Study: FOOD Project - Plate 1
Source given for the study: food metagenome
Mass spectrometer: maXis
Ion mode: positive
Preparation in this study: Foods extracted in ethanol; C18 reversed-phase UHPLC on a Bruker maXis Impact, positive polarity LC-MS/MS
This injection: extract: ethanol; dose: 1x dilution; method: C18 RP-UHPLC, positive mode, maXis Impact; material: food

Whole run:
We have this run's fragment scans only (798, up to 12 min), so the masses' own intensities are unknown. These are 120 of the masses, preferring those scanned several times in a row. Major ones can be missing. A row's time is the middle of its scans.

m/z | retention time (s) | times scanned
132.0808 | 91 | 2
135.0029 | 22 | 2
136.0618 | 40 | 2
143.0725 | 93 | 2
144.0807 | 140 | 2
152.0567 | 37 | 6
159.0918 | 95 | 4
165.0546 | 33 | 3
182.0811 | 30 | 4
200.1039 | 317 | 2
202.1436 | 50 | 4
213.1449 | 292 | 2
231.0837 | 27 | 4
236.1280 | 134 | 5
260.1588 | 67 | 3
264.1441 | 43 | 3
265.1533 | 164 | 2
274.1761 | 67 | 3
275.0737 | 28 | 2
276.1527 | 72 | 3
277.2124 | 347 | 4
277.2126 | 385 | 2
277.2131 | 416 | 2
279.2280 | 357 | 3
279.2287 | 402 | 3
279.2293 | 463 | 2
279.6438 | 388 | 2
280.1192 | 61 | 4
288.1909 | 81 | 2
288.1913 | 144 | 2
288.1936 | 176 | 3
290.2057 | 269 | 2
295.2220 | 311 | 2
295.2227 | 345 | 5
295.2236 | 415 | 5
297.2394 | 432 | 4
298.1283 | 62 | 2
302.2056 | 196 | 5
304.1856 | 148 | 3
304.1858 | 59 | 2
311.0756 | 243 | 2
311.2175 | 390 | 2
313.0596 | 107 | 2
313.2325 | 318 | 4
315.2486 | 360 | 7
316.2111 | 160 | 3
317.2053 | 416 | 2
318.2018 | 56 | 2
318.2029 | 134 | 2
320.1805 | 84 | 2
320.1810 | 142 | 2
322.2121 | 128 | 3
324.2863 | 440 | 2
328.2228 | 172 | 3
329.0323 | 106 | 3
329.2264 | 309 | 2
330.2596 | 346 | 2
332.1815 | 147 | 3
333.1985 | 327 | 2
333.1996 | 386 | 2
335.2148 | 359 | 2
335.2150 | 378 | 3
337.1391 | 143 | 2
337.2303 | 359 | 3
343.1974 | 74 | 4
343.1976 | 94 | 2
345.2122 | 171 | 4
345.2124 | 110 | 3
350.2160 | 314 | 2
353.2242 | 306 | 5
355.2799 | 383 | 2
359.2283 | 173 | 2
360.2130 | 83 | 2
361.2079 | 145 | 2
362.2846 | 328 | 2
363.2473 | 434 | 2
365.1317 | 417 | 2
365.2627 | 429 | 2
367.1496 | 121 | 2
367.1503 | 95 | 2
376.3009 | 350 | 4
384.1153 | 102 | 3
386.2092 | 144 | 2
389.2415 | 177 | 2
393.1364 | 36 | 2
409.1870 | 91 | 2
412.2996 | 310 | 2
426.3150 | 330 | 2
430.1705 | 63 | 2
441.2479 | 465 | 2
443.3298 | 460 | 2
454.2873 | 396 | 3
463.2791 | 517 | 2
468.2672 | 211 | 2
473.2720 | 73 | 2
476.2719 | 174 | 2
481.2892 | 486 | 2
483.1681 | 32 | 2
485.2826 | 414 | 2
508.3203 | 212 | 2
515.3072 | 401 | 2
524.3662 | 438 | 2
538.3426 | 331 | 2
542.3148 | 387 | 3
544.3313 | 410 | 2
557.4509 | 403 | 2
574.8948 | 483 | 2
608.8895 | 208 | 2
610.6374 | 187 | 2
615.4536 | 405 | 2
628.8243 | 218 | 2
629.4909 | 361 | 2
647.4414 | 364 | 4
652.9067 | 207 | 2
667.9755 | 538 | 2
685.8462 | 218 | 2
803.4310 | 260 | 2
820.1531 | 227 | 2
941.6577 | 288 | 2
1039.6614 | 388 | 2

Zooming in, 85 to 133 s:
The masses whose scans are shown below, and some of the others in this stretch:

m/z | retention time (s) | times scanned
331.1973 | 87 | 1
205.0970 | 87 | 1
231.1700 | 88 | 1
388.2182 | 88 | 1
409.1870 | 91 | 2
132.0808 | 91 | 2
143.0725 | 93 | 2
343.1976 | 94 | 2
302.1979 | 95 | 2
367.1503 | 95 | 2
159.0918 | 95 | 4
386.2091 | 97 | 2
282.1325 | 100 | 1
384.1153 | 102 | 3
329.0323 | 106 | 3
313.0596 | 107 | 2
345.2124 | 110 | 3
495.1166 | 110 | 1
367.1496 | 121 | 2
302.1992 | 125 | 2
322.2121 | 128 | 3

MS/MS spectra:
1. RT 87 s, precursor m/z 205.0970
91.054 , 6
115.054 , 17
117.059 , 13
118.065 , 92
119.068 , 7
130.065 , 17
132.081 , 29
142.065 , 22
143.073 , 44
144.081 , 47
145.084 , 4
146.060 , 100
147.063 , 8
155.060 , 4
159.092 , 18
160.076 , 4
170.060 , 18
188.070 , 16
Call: [M+H]+ of Tryptophan (C11H12N2O2); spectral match. c1cccc2c(CC(N)C(=O)O)c[nH]c12.
Annotated peaks:
m/z 91.054 C7H7+
m/z 115.054 C9H7+ (C2H6N2O2 lost)
m/z 118.065 C8H8N+ from *c1c[nH]c2ccccc12
m/z 130.065 C9H8N+ indolylmethyl (quinolinium)
m/z 132.081 C9H10N+ from *Cc1c[nH]c2ccccc12
m/z 142.065 C10H8N+ (CH5NO2 lost)
m/z 143.073 C10H9N+•
m/z 144.081 C10H10N+ (CH3NO2 lost)
m/z 146.060 C9H8NO+ (C2H5NO lost)
m/z 159.092 C10H11N2+ tryptophan immonium
m/z 170.060 C11H8NO+ (H2O + NH3 lost)
m/z 188.070 C11H10NO2+ (NH3 lost)

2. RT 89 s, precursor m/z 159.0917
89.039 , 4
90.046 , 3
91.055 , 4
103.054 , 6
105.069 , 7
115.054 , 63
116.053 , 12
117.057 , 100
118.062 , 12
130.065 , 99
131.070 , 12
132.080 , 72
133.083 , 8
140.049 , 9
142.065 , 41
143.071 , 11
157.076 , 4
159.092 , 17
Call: Ion C10H11N2+, likely [M+H]+ of C10H10N2; structure open.
Annotated peaks:
m/z 91.055 C7H7+ (C3H4N2 lost)
m/z 103.054 C8H7+ (C2H4N2 lost)
m/z 105.069 C8H9+ (C2H2N2 lost)
m/z 115.054 C9H7+ (CH4N2 lost)
m/z 117.057 C8H7N+•
m/z 130.065 C9H8N+ (CH3N lost)
m/z 132.080 C9H10N+ (HCN lost)
m/z 142.065 C10H8N+ (NH3 lost)
m/z 159.092 C10H11N2+ precursor
Ranked candidates for C10H10N2 [M+H]+:
1,2,3,4-tetrahydropyrrolo[2,3-b]indole, c1ccc2c3c([nH]c2c1)NCC3, p=39%
3-(aziridin-2-yl)-1H-indole, c1ccc2c(C3CN3)c[nH]c2c1, p=10%
2-(1H-indol-3-yl)ethanimine, N=CCc1c[nH]c2ccccc12, p=6%
not listed, p=45%

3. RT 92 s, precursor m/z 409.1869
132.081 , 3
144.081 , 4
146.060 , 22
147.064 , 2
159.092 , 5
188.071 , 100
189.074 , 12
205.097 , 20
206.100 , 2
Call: Comes out with scan 1, and the two masses fit one molecule, C11H12N2O2, as [M+H]+ there and [2M+H]+ here. The ion is then C22H25N4O4+.
Annotated peaks:
m/z 144.081 C10H10N+
m/z 146.060 C9H8NO+
m/z 159.092 C10H11N2+
m/z 188.071 C11H10NO2+
m/z 205.097 C11H13N2O2+

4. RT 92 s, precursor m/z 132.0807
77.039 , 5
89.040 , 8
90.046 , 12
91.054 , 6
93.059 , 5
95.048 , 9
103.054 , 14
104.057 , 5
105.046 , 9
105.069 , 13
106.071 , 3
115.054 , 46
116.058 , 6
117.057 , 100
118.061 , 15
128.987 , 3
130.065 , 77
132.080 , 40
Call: The ion is C9H10N+. Possibly formed in the source.
Annotated peaks:
m/z 77.039 C6H5+ (C3H5N lost)
m/z 89.040 C7H5+ (C2H5N lost)
m/z 90.046 C7H6+•
m/z 91.054 C7H7+ (C2H3N lost)
m/z 103.054 C8H7+ (CH3N lost)
m/z 105.069 C8H9+ (HCN lost)
m/z 115.054 C9H7+ (NH3 lost)
m/z 117.057 C8H7N+•
m/z 132.080 C9H10N+ precursor

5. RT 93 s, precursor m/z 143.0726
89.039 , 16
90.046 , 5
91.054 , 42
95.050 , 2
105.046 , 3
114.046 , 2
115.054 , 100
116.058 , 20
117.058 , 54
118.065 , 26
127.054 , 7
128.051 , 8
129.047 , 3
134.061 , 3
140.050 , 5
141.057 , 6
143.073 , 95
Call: Small ions: 128.051 C9H6N+, 115.054 C9H7+, 91.054 C7H7+, 89.039 C7H5+.

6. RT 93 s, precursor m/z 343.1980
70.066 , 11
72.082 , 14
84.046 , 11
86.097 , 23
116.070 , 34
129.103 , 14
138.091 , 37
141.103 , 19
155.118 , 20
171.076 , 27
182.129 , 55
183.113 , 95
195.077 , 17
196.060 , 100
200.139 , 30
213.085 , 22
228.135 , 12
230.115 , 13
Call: Ion C15H27N4O5+, likely [M+H]+ of C15H26N4O5; structure open.
Annotated peaks:
m/z 70.066 C4H8N+
m/z 86.097 C5H12N+
m/z 116.070 C5H10NO2+
m/z 138.091 C8H12NO+
m/z 141.103 C7H13N2O+
m/z 155.118 C8H15N2O+
m/z 171.076 C7H11N2O3+
m/z 182.129 C9H16N3O+
m/z 183.113 C9H15N2O2+
m/z 195.077 C9H11N2O3+
m/z 196.060 C9H10NO4+
m/z 200.139 C9H18N3O2+
m/z 213.085 C9H13N2O4+
m/z 228.135 C10H18N3O3+

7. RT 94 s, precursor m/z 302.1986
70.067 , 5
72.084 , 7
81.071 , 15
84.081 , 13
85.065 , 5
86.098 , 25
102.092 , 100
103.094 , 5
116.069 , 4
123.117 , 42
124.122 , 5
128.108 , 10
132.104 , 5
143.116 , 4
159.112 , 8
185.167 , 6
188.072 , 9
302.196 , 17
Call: Ranked ion formulas (unconfirmed): C14H29N3O2P+ 0.10. Small ions: 128.108 C7H14NO+, 123.117 C9H15+, 84.081 C5H10N+, 81.071 C6H9+.

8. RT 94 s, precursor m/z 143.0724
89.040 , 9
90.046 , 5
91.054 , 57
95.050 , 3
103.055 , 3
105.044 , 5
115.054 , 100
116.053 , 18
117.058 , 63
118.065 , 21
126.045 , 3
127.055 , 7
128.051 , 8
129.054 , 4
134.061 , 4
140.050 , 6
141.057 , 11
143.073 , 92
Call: Small ions: 127.055 C10H7+, 115.054 C9H7+, 91.054 C7H7+.

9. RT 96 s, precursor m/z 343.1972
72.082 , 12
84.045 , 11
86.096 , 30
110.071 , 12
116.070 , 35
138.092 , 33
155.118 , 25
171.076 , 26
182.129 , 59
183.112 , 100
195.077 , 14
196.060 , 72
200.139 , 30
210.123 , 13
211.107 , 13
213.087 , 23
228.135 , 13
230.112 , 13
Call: Ion C15H27N4O5+, likely [M+H]+ of C15H26N4O5; structure open.
Annotated peaks:
m/z 72.082 C4H10N+
m/z 84.045 C4H6NO+
m/z 86.096 C5H12N+
m/z 110.071 C5H8N3+
m/z 116.070 C5H10NO2+
m/z 138.092 C8H12NO+
m/z 155.118 C8H15N2O+
m/z 171.076 C7H11N2O3+
m/z 182.129 C9H16N3O+
m/z 183.112 C9H15N2O2+
m/z 195.077 C9H11N2O3+
m/z 196.060 C9H10NO4+
m/z 200.139 C9H18N3O2+
m/z 210.123 C10H16N3O2+
m/z 211.107 C10H15N2O3+
m/z 213.087 C9H13N2O4+
m/z 228.135 C10H18N3O3+
m/z 230.112 C9H16N3O4+

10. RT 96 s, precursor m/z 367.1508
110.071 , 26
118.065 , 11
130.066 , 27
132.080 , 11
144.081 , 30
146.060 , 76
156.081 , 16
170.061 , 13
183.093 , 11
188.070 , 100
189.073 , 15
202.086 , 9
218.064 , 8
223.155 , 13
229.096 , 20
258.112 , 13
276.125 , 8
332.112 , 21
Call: Tentative: 1-beta-D-Glucopyranosyl-L-tryptophan (C17H22N2O7, [M+H]+), NC(Cc1cn(C2OC(CO)C(O)C(O)C2O)c2ccccc12)C(=O)O, or a close isomer.
Annotated peaks:
m/z 118.065 C8H8N+
m/z 130.066 C9H8N+
m/z 132.080 C9H10N+
m/z 144.081 C10H10N+
m/z 146.060 C9H8NO+
m/z 156.081 C11H10N+
m/z 183.093 C12H11N2+
m/z 188.070 C11H10NO2+
m/z 202.086 C12H12NO2+
m/z 229.096 C13H13N2O2+
m/z 258.112 C15H16NO3+
m/z 276.125 C15H18NO4+ (C2H5NO3 lost)
m/z 332.112 C17H18NO6+ (H2O + NH3 lost)

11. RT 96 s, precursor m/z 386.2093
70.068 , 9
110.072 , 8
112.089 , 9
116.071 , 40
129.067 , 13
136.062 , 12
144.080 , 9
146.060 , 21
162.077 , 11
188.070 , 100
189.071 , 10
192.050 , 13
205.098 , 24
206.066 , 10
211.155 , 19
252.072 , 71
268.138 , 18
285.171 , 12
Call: Small ions: 144.080 C10H10N+, 116.071 C5H10NO2+.

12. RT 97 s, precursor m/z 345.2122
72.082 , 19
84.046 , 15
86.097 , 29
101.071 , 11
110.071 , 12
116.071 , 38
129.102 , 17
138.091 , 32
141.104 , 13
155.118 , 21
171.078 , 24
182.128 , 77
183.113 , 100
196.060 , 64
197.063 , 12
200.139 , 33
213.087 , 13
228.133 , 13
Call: Ion C15H29N4O5+, likely [M+H]+ of C15H28N4O5; structure open.
Annotated peaks:
m/z 84.046 C4H6NO+
m/z 86.097 C5H12N+
m/z 101.071 C4H9N2O+
m/z 110.071 C5H8N3+
m/z 116.071 C5H10NO2+
m/z 138.091 C8H12NO+
m/z 155.118 C8H15N2O+
m/z 171.078 C10H9N3+•
m/z 182.128 C9H16N3O+
m/z 183.113 C9H15N2O2+
m/z 200.139 C9H18N3O2+
m/z 213.087 C9H13N2O4+
m/z 228.133 C10H18N3O3+
Ranked candidates for C15H28N4O5 [M+H]+:
Gln-Val-Val, CC(C)C(NC(=O)C(NC(=O)C(N)CCC(N)=O)C(C)C)C(=O)O, p=45%
Val-Gln-Val, CC(C)C(N)C(=O)NC(CCC(N)=O)C(=O)NC(C(=O)O)C(C)C, p=5%
not listed, p=50%

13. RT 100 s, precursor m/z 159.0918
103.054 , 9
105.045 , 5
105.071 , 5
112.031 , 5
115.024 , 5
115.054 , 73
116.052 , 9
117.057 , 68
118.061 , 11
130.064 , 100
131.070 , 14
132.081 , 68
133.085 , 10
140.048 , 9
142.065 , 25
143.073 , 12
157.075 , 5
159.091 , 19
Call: Ion C10H11N2+, likely [M+H]+ of C10H10N2; structure open. Likely class: Indoles and derivatives.
Annotated peaks:
m/z 103.054 C8H7+ (C2H4N2 lost)
m/z 105.045 C6H5N2+ (C4H6 lost)
m/z 105.071 C8H9+ (C2H2N2 lost)
m/z 115.054 C9H7+ (CH4N2 lost)
m/z 117.057 C8H7N+•
m/z 130.064 C9H8N+ (CH3N lost)
m/z 132.081 C9H10N+ (HCN lost)
m/z 142.065 C10H8N+ (NH3 lost)
m/z 143.073 C10H9N+•
m/z 159.091 C10H11N2+ precursor
Ranked candidates for C10H10N2 [M+H]+:
1,2,3,4-tetrahydropyrrolo[2,3-b]indole, c1ccc2c3c([nH]c2c1)NCC3, p=39%
3-(aziridin-2-yl)-1H-indole, c1ccc2c(C3CN3)c[nH]c2c1, p=10%
2-(1H-indol-3-yl)ethanimine, N=CCc1c[nH]c2ccccc12, p=6%
not listed, p=45%

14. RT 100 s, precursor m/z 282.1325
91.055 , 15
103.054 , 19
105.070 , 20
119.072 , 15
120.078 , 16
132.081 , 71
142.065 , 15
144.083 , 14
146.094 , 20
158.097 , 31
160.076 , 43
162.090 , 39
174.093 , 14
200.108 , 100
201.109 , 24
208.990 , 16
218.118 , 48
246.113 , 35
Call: Ion C14H20NO5+, likely [M+H]+ of C14H19NO5; structure open.
Annotated peaks:
m/z 91.055 C7H7+
m/z 103.054 C8H7+
m/z 105.070 C8H9+
m/z 119.072 C8H9N+•
m/z 132.081 C9H10N+
m/z 142.065 C10H8N+
m/z 158.097 C11H12N+
m/z 160.076 C10H10NO+
m/z 200.108 C13H14NO+
m/z 218.118 C13H16NO2+ (CH2O2 + H2O lost)
m/z 246.113 C14H16NO3+ (2 H2O lost)

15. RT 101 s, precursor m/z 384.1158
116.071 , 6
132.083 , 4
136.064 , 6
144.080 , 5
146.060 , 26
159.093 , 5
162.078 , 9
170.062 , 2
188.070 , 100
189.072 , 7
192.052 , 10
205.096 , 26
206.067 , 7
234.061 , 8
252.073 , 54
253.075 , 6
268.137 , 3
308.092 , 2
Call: [M+H]+ of C14H17N5O8; probably S-N6-succinyladenosine, O=C(O)CC(Nc1ncnc2c1ncn2C1OC(CO)C(O)C1O)C(=O)O or a near isomer.
Annotated peaks:
m/z 116.071 C5H10NO2+
m/z 144.080 C10H10N+
m/z 146.060 C9H8NO+
m/z 162.078 C7H8N5+
m/z 188.070 C11H10NO2+
m/z 205.096 C11H13N2O2+
m/z 252.073 C9H10N5O4+
Ranked candidates for C14H17N5O8 [M+H]+:
S-N6-succinyladenosine, O=C(O)CC(Nc1ncnc2c1ncn2C1OC(CO)C(O)C1O)C(=O)O, p=47%
not listed, p=53%

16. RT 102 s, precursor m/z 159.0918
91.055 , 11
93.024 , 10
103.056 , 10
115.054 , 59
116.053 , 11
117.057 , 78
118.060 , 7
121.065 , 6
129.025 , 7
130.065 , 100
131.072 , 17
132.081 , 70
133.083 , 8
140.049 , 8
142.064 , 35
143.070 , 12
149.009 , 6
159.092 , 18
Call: Ion C10H11N2+, likely [M+H]+ of C10H10N2; structure open.
Annotated peaks:
m/z 91.055 C7H7+ (C3H4N2 lost)
m/z 115.054 C9H7+ (CH4N2 lost)
m/z 117.057 C8H7N+•
m/z 130.065 C9H8N+ (CH3N lost)
m/z 131.072 C9H9N+•
m/z 132.081 C9H10N+ (HCN lost)
m/z 142.064 C10H8N+ (NH3 lost)
m/z 159.092 C10H11N2+ precursor
Ranked candidates for C10H10N2 [M+H]+:
1,2,3,4-tetrahydropyrrolo[2,3-b]indole, c1ccc2c3c([nH]c2c1)NCC3, p=39%
3-(aziridin-2-yl)-1H-indole, c1ccc2c(C3CN3)c[nH]c2c1, p=10%
2-(1H-indol-3-yl)ethanimine, N=CCc1c[nH]c2ccccc12, p=6%
not listed, p=45%

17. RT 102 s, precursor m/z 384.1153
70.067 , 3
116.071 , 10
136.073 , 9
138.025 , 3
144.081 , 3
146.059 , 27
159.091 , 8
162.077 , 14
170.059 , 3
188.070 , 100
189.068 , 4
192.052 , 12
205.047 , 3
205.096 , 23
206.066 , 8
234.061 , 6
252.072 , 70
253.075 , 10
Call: Tentatively S-N6-succinyladenosine, O=C(O)CC(Nc1ncnc2c1ncn2C1OC(CO)C(O)C1O)C(=O)O (C14H17N5O8, [M+H]+).
Annotated peaks:
m/z 116.071 C5H10NO2+
m/z 159.091 C10H11N2+
m/z 188.070 C11H10NO2+
m/z 205.096 C11H13N2O2+
m/z 252.072 C9H10N5O4+
Ranked candidates for C14H17N5O8 [M+H]+:
S-N6-succinyladenosine, O=C(O)CC(Nc1ncnc2c1ncn2C1OC(CO)C(O)C1O)C(=O)O, p=53%
not listed, p=47%

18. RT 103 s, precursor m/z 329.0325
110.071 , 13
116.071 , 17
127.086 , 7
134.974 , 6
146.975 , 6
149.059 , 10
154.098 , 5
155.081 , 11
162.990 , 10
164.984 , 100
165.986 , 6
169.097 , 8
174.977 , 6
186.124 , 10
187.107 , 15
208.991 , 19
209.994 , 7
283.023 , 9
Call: Small ions: 116.071 C5H10NO2+.

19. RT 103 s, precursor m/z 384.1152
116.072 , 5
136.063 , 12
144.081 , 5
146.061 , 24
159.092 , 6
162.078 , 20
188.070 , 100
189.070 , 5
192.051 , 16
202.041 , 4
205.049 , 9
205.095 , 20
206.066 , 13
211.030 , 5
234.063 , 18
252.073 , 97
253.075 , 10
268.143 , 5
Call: Likely S-N6-succinyladenosine, O=C(O)CC(Nc1ncnc2c1ncn2C1OC(CO)C(O)C1O)C(=O)O (C14H17N5O8, [M+H]+).
Annotated peaks:
m/z 116.072 C5H10NO2+
m/z 136.063 C7H8N2O+•
m/z 144.081 C10H10N+
m/z 146.061 C9H8NO+
m/z 159.092 C10H11N2+
m/z 162.078 C7H8N5+
m/z 188.070 C11H10NO2+
m/z 205.049 C11H9O4+
m/z 234.063 C9H8N5O3+
m/z 252.073 C9H10N5O4+ from *n1cnc2c(NC(CC(=O)O)C(=O)O)ncnc21
Ranked candidates for C14H17N5O8 [M+H]+:
S-N6-succinyladenosine, O=C(O)CC(Nc1ncnc2c1ncn2C1OC(CO)C(O)C1O)C(=O)O, p=78%
not listed, p=22%

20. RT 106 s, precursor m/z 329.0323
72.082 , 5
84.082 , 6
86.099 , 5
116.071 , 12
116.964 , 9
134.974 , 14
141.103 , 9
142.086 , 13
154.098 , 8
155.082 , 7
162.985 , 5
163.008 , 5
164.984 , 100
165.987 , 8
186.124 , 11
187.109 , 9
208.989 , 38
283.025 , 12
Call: Reads as inorganic or metal-containing ion.

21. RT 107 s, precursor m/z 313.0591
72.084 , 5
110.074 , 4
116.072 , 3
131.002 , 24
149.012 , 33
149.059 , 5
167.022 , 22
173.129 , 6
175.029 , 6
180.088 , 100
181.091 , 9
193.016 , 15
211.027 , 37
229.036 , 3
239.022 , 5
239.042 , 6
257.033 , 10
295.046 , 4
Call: Ranked ion formulas (unconfirmed): C11H13N4O5S+ 0.43.

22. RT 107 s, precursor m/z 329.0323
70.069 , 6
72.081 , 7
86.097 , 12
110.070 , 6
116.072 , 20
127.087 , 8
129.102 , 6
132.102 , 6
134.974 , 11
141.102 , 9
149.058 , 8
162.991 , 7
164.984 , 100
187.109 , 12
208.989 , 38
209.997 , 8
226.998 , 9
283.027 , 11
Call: Losses from the precursor: CH2O2 to 283.027. Small ions: 86.097 C5H12N+, 72.081 C4H10N+.

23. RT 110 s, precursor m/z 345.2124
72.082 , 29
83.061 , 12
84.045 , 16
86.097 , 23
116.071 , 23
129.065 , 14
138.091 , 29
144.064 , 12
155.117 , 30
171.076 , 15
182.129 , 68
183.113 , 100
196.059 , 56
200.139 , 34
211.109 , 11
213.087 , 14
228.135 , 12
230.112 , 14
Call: Ion C15H29N4O5+, likely [M+H]+ of C15H28N4O5; structure open.
Annotated peaks:
m/z 72.082 C4H10N+
m/z 83.061 C4H7N2+
m/z 84.045 C4H6NO+
m/z 86.097 C5H12N+
m/z 116.071 C5H10NO2+
m/z 129.065 C5H9N2O2+
m/z 138.091 C8H12NO+
m/z 155.117 C8H15N2O+
m/z 171.076 C7H11N2O3+
m/z 182.129 C9H16N3O+
m/z 183.113 C9H15N2O2+
m/z 200.139 C9H18N3O2+
m/z 211.109 C10H15N2O3+
m/z 213.087 C9H13N2O4+
m/z 228.135 C10H18N3O3+
m/z 230.112 C9H16N3O4+
Ranked candidates for C15H28N4O5 [M+H]+:
Gln-Val-Val, CC(C)C(NC(=O)C(NC(=O)C(N)CCC(N)=O)C(C)C)C(=O)O, p=45%
Val-Gln-Val, CC(C)C(N)C(=O)NC(CCC(N)=O)C(=O)NC(C(=O)O)C(C)C, p=5%
not listed, p=50%

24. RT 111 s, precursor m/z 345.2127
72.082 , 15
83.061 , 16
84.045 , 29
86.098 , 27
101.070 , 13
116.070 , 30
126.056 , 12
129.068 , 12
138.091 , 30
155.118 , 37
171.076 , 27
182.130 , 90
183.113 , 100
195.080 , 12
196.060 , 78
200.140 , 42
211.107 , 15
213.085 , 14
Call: Ion C15H29N4O5+, likely [M+H]+ of C15H28N4O5; structure open.
Annotated peaks:
m/z 72.082 C4H10N+
m/z 83.061 C4H7N2+
m/z 84.045 C4H6NO+
m/z 86.098 C5H12N+
m/z 101.070 C4H9N2O+
m/z 116.070 C5H10NO2+
m/z 138.091 C8H12NO+
m/z 155.118 C8H15N2O+
m/z 171.076 C7H11N2O3+
m/z 183.113 C9H15N2O2+
m/z 200.140 C9H18N3O2+
m/z 211.107 C10H15N2O3+
m/z 213.085 C9H13N2O4+
Ranked candidates for C15H28N4O5 [M+H]+:
Gln-Val-Val, CC(C)C(NC(=O)C(NC(=O)C(N)CCC(N)=O)C(C)C)C(=O)O, p=45%
Val-Gln-Val, CC(C)C(N)C(=O)NC(CCC(N)=O)C(=O)NC(C(=O)O)C(C)C, p=5%
not listed, p=50%

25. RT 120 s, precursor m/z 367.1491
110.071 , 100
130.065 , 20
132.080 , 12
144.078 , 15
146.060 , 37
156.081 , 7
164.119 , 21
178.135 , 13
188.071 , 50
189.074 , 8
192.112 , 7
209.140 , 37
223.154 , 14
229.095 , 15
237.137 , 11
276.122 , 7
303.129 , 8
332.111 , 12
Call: Losses from the precursor: H2O + NH3 to 332.111. Small ions: 156.081 C11H10N+, 130.065 C9H8N+, 110.071 C5H8N3+.

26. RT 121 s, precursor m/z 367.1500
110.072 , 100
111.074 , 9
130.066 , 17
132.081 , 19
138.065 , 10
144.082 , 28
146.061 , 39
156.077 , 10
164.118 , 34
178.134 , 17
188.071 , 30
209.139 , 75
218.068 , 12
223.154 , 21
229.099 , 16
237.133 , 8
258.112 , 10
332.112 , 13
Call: Losses from the precursor: H2O + NH3 to 332.112. Small ions: 132.081 C9H10N+, 130.066 C9H8N+.

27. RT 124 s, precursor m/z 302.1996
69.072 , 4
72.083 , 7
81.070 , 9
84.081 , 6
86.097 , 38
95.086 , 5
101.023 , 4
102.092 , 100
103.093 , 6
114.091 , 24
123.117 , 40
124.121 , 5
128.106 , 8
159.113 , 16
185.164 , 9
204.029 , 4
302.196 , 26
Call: Ranked ion formulas (unconfirmed): C14H29N3O2P+ 0.23. Small ions: 123.117 C9H15+, 95.086 C7H11+, 86.097 C5H12N+, 84.081 C5H10N+, 81.070 C6H9+.

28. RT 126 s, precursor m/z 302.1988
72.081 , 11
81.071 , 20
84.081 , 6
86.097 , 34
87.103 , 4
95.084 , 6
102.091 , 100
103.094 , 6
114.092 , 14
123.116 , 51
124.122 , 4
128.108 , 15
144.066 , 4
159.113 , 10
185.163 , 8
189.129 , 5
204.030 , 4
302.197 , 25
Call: Ranked ion formulas (unconfirmed): C14H29N3O2P+ 0.20. Small ions: 128.108 C7H14NO+, 123.116 C9H15+, 114.092 C6H12NO+, 86.097 C5H12N+, 84.081 C5H10N+, 81.071 C6H9+, 72.081 C4H10N+.

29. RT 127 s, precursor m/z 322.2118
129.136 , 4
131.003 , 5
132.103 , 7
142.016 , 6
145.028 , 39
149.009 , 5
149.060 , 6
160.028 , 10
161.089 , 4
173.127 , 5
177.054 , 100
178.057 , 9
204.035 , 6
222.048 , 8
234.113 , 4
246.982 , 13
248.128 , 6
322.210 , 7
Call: Tentatively COc1cc(C=CC(=O)NCCCCNCCCN)ccc1O (C17H27N3O3, [M+H]+).
Annotated peaks:
m/z 132.103 C6H14NO2+
m/z 145.028 C9H5O2+
m/z 149.060 C9H9O2+
m/z 177.054 C10H9O3+
m/z 234.113 C13H16NO3+ (C4H12N2 lost)
m/z 248.128 C14H18NO3+ (C3H10N2 lost)
m/z 322.210 C17H28N3O3+ precursor
Ranked candidates for C17H27N3O3 [M+H]+:
COc1cc(C=CC(=O)NCCCCNCCCN)ccc1O, p=54%
COc1cc(C=CC(=O)NCCCNCCCCN)ccc1O (in silico), p=5%
not listed, p=41%

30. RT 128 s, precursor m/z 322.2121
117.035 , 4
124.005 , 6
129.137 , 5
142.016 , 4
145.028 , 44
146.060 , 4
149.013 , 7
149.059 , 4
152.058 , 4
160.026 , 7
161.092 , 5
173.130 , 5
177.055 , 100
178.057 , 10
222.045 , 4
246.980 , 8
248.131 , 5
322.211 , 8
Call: Tentatively COc1cc(C=CC(=O)NCCCCNCCCN)ccc1O (C17H27N3O3, [M+H]+).
Annotated peaks:
m/z 117.035 C8H5O+
m/z 145.028 C9H5O2+
m/z 161.092 C6H13N2O3+
m/z 177.055 C10H9O3+
m/z 322.211 C17H28N3O3+ precursor
Ranked candidates for C17H27N3O3 [M+H]+:
COc1cc(C=CC(=O)NCCCCNCCCN)ccc1O, p=55%
COc1cc(C=CC(=O)NCCCNCCCCN)ccc1O (in silico), p=5%
not listed, p=40%

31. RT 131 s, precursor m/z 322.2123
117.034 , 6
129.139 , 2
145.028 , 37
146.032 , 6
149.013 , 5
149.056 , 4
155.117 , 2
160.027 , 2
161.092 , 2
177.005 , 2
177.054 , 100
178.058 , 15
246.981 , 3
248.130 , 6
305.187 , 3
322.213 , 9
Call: Tentatively COc1cc(C=CC(=O)NCCCCNCCCN)ccc1O (C17H27N3O3, [M+H]+).
Annotated peaks:
m/z 117.034 C8H5O+
m/z 145.028 C9H5O2+
m/z 177.054 C10H9O3+
m/z 248.130 C14H18NO3+ (C3H10N2 lost)
m/z 322.213 C17H28N3O3+ precursor
Ranked candidates for C17H27N3O3 [M+H]+:
COc1cc(C=CC(=O)NCCCCNCCCN)ccc1O, p=57%
COc1cc(C=CC(=O)NCCCNCCCCN)ccc1O (in silico), p=5%
not listed, p=38%

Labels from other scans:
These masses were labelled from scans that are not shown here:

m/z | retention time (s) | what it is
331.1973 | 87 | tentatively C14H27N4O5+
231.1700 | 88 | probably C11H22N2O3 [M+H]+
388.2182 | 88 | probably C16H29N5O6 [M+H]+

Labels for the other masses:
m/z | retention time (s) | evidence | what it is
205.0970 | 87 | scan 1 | putatively Tryptophan, C11H12N2O2 [M+H]+
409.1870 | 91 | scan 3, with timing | probably [2M+H]+ of the molecule that gives 205.0970 (putatively Tryptophan)
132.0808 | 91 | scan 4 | C9H10N+
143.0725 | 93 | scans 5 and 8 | no label
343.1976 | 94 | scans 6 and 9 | probably C15H26N4O5 [M+H]+
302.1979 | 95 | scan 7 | no label
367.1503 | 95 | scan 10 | tentatively 1-beta-D-Glucopyranosyl-L-tryptophan or an isomer, C17H22N2O7 [M+H]+
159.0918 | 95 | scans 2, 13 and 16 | probably C10H10N2 [M+H]+
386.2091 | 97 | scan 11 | no label
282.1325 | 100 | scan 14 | probably C14H19NO5 [M+H]+
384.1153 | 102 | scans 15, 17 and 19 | likely S-N6-succinyladenosine or an isomer, C14H17N5O8 [M+H]+
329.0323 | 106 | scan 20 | probably an inorganic or metal-containing ion
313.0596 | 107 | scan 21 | no label
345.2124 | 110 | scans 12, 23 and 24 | probably C15H28N4O5 [M+H]+
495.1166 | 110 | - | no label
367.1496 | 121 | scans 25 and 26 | no label
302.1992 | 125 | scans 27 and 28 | no label
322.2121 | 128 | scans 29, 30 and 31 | tentatively COc1cc(C=CC(=O)NCCCCNCCCN)ccc1O, C17H27N3O3 [M+H]+

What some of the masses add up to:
- At 87 s, 2 masses probably come from one molecule, putatively Tryptophan (C11H12N2O2): 205.0970 [M+H]+ and 409.1870 [2M+H]+.